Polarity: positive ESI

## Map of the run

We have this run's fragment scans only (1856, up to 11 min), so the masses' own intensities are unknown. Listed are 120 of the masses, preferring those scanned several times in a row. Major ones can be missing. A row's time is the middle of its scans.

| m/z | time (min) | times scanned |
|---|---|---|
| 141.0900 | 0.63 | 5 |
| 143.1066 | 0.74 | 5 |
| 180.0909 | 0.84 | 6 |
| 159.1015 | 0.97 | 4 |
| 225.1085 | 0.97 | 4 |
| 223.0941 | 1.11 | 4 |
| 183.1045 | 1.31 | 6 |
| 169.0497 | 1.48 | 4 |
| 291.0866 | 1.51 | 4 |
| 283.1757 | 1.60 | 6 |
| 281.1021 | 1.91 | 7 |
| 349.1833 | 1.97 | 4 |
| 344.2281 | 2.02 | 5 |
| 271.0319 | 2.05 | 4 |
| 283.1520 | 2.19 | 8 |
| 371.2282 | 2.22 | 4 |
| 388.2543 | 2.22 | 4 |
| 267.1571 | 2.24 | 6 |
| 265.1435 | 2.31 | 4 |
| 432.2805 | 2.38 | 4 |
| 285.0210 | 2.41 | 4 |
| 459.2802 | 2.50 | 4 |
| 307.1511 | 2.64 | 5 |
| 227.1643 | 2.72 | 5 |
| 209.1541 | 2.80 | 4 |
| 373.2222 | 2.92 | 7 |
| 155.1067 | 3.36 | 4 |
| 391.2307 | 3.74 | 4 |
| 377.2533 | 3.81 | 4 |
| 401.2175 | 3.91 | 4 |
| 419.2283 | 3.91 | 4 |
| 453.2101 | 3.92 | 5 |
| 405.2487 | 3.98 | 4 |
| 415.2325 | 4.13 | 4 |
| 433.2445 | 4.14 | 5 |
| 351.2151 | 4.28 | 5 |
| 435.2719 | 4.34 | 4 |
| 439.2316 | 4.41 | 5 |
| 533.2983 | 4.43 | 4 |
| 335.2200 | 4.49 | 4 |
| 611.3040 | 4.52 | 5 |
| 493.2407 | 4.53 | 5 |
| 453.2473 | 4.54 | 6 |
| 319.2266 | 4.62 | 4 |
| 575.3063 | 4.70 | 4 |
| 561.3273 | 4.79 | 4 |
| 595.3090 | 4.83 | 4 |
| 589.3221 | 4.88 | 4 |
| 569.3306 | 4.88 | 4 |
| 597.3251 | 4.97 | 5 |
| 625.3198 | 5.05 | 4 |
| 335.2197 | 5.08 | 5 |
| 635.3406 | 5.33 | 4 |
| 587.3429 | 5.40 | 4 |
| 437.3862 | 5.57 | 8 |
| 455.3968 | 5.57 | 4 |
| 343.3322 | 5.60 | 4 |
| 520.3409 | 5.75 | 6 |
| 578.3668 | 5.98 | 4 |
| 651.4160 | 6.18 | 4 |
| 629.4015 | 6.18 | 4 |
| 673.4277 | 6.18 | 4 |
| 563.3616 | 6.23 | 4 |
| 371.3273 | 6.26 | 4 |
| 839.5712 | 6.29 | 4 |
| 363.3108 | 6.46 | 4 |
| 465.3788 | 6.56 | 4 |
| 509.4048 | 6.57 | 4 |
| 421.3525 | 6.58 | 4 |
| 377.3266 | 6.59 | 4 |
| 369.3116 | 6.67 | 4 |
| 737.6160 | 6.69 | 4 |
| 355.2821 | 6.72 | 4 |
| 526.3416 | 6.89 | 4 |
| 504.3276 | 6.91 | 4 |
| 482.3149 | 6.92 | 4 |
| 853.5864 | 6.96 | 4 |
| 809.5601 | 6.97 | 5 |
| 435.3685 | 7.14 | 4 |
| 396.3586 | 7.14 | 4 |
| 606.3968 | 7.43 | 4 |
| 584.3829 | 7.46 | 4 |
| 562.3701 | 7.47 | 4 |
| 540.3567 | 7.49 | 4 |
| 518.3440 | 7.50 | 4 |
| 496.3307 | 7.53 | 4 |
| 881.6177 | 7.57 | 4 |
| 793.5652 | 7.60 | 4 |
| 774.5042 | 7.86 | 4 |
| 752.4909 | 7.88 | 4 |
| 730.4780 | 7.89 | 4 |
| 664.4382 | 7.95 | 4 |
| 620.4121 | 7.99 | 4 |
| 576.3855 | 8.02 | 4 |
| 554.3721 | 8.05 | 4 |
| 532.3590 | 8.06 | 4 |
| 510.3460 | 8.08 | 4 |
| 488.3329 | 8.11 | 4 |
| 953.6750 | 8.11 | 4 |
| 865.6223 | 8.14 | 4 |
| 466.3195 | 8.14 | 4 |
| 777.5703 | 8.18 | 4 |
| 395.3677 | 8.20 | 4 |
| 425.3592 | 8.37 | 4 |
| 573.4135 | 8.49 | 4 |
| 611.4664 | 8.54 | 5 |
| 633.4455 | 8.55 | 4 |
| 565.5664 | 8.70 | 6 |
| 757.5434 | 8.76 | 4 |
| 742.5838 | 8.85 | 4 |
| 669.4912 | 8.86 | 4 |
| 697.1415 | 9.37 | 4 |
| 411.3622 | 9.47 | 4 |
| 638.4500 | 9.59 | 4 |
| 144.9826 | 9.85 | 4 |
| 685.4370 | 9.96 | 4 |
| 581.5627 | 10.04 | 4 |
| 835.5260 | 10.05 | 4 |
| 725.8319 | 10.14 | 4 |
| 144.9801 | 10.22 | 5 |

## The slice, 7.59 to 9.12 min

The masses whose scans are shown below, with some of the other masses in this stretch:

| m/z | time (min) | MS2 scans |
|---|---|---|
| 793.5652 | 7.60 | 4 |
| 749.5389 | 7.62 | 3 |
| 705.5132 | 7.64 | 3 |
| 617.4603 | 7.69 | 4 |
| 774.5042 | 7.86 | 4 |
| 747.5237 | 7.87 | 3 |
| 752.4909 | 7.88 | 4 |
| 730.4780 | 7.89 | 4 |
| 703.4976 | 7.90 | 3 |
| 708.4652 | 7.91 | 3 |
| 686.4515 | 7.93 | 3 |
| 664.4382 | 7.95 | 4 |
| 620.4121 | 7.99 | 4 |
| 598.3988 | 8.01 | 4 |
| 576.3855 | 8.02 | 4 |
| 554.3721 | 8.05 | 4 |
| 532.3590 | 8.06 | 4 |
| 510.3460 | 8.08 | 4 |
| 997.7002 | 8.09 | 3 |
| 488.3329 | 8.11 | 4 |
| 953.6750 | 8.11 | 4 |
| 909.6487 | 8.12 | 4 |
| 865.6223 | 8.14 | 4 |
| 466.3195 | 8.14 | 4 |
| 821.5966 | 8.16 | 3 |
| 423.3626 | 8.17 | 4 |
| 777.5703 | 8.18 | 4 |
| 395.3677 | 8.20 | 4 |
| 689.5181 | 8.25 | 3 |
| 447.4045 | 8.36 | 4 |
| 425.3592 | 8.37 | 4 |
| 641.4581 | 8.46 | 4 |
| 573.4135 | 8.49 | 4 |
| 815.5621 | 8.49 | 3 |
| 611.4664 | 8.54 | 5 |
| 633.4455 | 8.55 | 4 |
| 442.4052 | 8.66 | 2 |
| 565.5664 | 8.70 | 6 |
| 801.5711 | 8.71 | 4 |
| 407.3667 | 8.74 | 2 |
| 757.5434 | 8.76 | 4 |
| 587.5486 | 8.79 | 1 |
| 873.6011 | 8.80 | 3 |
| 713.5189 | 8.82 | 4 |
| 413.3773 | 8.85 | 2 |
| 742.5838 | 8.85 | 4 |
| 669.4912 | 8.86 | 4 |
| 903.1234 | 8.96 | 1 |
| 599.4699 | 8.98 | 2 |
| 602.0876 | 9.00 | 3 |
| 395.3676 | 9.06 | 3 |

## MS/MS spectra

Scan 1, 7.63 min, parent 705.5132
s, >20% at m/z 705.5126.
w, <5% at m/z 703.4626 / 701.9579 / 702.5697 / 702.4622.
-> Tentative composition C36H74NaO11+. Another ion of the same compound would help confirm this.

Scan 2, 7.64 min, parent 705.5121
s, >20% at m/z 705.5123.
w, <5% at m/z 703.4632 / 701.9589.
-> Tentative composition C36H74NaO11+. Another ion of the same compound would help confirm this.

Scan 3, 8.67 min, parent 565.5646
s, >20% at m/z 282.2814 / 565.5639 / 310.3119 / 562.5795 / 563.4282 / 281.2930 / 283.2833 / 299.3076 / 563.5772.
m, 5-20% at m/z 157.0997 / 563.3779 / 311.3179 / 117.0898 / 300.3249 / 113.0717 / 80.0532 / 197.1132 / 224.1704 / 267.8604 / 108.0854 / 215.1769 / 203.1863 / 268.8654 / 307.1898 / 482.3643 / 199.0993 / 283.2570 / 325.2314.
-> Composition C36H73N2O2+; not identified further. This scan alone may not settle the call.

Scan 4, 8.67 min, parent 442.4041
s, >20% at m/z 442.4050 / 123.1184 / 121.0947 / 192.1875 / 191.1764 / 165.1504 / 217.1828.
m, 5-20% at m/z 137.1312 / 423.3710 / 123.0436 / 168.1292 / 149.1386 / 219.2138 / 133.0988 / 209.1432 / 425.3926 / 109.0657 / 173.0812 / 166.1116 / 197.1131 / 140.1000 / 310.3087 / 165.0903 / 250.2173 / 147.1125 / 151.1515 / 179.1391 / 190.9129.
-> Tentative composition C30H52NO+. This scan alone may not settle the call. Much of the strong signal is not assigned to this ion.

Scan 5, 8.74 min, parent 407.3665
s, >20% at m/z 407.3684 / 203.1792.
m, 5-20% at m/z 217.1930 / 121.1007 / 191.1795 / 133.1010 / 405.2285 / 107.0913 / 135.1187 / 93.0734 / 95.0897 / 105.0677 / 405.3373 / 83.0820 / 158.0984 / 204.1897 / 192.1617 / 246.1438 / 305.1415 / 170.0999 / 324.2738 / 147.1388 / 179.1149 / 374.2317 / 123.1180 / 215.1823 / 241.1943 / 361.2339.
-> Tentative composition C30H47+.

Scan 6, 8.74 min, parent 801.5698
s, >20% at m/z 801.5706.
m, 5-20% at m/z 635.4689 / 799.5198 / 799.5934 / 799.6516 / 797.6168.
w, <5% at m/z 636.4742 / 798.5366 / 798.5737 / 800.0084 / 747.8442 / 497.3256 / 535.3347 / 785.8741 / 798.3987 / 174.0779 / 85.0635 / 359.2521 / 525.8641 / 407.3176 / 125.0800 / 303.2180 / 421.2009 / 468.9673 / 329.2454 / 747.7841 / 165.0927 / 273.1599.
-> Tentative composition C42H82NaO12+. This scan alone may not settle the call.

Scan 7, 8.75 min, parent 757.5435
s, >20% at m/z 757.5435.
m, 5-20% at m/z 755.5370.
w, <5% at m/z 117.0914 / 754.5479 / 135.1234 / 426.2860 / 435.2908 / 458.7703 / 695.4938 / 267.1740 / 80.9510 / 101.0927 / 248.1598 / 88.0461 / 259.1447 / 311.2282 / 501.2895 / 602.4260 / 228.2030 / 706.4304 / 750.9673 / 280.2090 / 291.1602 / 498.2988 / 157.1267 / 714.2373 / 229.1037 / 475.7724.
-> Tentative composition C40H78NaO11+. Another ion of the same compound would help confirm this.

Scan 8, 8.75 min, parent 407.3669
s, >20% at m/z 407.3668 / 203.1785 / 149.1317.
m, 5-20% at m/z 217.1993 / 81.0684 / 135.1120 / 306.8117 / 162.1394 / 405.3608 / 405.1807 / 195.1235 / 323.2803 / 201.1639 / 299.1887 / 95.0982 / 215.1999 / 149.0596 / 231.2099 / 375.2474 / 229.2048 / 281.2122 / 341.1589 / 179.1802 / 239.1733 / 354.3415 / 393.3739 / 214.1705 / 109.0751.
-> Tentative composition C30H47+.

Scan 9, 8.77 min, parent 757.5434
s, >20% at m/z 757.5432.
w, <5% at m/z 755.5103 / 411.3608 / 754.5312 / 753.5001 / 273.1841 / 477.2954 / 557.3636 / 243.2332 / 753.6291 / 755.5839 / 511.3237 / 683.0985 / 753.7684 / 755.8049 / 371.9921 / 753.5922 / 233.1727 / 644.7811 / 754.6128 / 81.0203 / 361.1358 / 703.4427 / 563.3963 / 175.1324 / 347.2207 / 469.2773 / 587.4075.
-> Tentative composition C40H78NaO11+. Another ion of the same compound would help confirm this.

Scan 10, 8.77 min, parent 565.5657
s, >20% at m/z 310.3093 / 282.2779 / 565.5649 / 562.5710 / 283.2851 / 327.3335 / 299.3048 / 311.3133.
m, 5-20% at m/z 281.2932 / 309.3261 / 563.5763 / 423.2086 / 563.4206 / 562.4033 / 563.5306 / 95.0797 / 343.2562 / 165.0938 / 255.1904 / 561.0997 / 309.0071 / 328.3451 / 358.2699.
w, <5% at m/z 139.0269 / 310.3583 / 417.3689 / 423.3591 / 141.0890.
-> C36H73N2O2+; most likely C36H72N2O2 as [M+H]+. No structure assigned.

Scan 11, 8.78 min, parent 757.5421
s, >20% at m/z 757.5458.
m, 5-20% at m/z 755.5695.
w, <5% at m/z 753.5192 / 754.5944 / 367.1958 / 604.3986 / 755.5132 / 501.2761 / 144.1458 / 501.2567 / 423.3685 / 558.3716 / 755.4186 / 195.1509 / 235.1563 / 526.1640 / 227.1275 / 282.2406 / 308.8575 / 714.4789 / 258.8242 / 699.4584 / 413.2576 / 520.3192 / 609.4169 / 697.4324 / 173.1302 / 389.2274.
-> Tentative composition C40H78NaO11+. Another ion of the same compound would help confirm this.

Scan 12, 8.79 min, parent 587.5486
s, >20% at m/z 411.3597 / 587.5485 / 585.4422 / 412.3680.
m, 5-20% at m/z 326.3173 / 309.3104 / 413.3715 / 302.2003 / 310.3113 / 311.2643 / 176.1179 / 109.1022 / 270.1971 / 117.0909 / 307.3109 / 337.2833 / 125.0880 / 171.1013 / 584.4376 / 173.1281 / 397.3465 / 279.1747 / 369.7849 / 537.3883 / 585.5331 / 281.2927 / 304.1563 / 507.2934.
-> Elutes with scan 10, and the two masses fit one molecule, C36H72N2O2, as [M+H]+ there and [M+Na]+ here. The ion is then C36H72N2NaO2+.

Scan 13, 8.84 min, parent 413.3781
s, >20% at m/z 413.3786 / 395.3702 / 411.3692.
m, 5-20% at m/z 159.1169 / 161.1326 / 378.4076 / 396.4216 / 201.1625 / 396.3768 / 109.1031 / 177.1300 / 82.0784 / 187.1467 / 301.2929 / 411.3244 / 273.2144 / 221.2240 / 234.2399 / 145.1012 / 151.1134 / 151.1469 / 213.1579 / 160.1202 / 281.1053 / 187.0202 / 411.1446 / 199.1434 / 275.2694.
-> Composition C29H49O+; not identified further.

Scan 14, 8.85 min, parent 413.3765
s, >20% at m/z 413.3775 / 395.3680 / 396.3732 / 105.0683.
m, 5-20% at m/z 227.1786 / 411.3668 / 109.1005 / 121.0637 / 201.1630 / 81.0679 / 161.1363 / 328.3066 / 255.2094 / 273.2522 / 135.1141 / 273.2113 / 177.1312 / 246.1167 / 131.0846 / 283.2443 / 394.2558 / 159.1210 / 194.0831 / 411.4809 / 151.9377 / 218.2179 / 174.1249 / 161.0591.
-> Composition C29H49O+; not identified further.

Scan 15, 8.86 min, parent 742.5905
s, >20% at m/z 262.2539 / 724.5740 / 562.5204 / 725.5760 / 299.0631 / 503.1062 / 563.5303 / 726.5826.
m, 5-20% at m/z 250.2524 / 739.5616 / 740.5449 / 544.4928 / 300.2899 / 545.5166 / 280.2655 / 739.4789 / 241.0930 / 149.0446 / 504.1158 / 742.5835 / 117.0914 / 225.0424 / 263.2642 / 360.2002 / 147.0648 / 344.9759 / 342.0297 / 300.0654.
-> Small ions: 149.0446 C5H9O5+, 117.0914 C6H13O2+. No formula scored well. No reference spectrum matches.

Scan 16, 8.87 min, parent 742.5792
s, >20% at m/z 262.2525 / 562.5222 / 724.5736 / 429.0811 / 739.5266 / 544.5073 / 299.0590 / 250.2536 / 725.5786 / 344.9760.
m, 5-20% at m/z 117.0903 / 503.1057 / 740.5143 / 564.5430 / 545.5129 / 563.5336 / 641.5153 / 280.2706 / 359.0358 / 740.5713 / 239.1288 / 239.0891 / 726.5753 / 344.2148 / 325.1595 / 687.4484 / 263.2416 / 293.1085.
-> Composition C42H80NO9+; not identified further. This scan alone may not settle the call.

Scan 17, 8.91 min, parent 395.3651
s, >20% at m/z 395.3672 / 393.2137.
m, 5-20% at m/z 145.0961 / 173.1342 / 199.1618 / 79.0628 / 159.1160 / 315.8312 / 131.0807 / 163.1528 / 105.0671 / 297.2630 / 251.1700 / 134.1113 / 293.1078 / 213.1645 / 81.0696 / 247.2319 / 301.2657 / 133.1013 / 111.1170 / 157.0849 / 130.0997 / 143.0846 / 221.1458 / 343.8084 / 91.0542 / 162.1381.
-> Tentative composition C29H47+. This scan alone may not settle the call. Much of the strong signal is not assigned to this ion.

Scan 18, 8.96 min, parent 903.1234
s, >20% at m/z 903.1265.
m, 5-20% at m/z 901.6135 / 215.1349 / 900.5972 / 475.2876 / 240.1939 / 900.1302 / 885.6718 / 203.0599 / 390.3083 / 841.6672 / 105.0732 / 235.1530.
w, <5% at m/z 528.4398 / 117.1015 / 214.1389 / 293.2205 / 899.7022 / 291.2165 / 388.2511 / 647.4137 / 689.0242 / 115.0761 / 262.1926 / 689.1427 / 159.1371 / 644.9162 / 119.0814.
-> Small ions: 119.0814 C4H11N2O2+, 115.0761 C6H11O2+. No formula scored well. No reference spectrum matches.

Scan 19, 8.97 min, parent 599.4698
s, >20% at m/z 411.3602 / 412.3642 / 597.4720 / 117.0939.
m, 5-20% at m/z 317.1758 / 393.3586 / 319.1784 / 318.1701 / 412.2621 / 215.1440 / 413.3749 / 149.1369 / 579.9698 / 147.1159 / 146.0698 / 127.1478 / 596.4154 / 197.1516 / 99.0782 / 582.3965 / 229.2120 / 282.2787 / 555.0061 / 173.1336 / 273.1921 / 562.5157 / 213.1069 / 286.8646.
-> Tentative composition C38H63O5+. This scan alone may not settle the call.

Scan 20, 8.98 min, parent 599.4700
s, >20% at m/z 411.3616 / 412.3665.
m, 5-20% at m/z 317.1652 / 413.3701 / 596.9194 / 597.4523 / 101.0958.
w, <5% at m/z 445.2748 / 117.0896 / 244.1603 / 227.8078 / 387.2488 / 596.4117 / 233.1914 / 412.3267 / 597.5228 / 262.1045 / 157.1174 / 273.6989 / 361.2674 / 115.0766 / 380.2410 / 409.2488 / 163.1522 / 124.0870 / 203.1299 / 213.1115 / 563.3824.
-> Tentative composition C38H63O5+. This scan alone may not settle the call.
Fragment ions:
  m/z 411.3616 C29H47O+
  m/z 101.0958 C6H13O+

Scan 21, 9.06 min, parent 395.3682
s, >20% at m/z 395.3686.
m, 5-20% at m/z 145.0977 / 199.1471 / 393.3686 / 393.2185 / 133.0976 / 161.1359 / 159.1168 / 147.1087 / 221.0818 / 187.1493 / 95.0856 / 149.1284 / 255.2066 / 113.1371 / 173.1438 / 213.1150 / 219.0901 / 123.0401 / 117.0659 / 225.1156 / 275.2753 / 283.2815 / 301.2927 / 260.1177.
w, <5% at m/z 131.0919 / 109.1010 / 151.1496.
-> Composition C29H47+; not identified further. This scan alone may not settle the call.

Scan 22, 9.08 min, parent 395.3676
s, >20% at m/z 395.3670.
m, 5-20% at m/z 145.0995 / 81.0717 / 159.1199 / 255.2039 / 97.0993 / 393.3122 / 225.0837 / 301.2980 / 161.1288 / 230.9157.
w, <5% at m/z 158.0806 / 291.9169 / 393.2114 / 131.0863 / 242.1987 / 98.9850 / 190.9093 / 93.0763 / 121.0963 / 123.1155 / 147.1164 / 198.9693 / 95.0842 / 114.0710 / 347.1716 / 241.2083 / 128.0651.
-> Composition C29H47+; not identified further. This scan alone may not settle the call.

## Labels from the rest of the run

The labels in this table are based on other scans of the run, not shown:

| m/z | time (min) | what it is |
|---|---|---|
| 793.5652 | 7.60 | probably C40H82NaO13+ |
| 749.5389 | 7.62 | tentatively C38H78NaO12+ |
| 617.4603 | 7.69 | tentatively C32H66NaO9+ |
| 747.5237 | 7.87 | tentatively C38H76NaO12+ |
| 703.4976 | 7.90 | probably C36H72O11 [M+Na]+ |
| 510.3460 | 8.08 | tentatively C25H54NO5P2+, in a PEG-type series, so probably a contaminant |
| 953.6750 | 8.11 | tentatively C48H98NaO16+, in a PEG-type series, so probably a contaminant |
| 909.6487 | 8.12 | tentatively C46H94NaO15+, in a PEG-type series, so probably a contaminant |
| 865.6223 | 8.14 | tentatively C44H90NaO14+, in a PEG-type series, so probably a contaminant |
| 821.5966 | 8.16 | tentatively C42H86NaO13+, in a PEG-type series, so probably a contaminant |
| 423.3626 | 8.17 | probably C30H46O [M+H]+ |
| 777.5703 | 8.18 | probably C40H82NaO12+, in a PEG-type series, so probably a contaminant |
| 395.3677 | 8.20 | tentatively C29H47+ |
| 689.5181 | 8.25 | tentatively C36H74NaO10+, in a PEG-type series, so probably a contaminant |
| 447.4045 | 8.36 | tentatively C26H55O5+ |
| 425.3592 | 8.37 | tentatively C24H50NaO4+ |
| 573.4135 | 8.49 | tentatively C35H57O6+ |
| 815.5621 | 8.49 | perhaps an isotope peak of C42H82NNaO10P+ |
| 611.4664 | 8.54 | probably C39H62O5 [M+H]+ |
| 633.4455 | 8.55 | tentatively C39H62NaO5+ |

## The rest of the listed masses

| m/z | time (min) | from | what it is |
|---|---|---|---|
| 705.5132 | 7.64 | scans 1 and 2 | tentatively C36H74NaO11+ |
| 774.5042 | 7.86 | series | likely an ethoxylated polymer, one of a series 44.026 Da apart in neutral mass |
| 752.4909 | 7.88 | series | likely an ethoxylated polymer, one of a series 44.026 Da apart in neutral mass |
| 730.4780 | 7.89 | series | likely an ethoxylated polymer, one of a series 44.026 Da apart in neutral mass |
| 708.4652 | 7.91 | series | likely an ethoxylated polymer, one of a series 44.026 Da apart in neutral mass |
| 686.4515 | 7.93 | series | likely an ethoxylated polymer, one of a series 44.026 Da apart in neutral mass |
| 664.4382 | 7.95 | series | likely an ethoxylated polymer, one of a series 44.026 Da apart in neutral mass |
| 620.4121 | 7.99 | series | likely an ethoxylated polymer, one of a series 44.026 Da apart in neutral mass |
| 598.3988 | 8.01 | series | likely an ethoxylated polymer, one of a series 44.026 Da apart in neutral mass |
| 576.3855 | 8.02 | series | likely an ethoxylated polymer, one of a series 44.026 Da apart in neutral mass |
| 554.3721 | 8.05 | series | likely an ethoxylated polymer, one of a series 44.026 Da apart in neutral mass |
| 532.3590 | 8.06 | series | likely an ethoxylated polymer, one of a series 44.026 Da apart in neutral mass |
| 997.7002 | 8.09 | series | likely an ethoxylated polymer, one of a series 44.026 Da apart in neutral mass |
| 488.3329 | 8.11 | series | likely an ethoxylated polymer, one of a series 44.026 Da apart in neutral mass |
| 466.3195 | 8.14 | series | likely an ethoxylated polymer, one of a series 44.026 Da apart in neutral mass |
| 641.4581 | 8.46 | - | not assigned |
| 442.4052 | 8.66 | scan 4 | tentatively C30H52NO+ (the spectrum may be mixed) |
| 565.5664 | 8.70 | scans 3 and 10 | probably C36H72N2O2 [M+H]+ |
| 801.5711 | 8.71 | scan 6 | tentatively C42H82NaO12+ |
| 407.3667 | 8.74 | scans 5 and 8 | tentatively C30H47+ |
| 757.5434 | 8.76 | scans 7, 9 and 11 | tentatively C40H78NaO11+ |
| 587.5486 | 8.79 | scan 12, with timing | probably [M+Na]+ of the molecule that gives 565.5664 (C36H72N2O2) |
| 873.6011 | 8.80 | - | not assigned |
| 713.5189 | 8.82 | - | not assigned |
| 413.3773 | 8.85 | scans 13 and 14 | probably C29H49O+ |
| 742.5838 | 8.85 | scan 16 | probably C42H80NO9+ |
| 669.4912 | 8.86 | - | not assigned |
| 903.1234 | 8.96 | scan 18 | not assigned |
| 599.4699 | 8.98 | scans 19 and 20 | tentatively C38H63O5+ |
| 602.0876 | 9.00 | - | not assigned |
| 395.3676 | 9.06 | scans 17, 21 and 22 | tentatively C29H47+ (the spectrum may be mixed) |

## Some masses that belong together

- At 8.70 min, 2 masses probably come from one molecule, C36H72N2O2: 565.5664 [M+H]+ and 587.5486 [M+Na]+.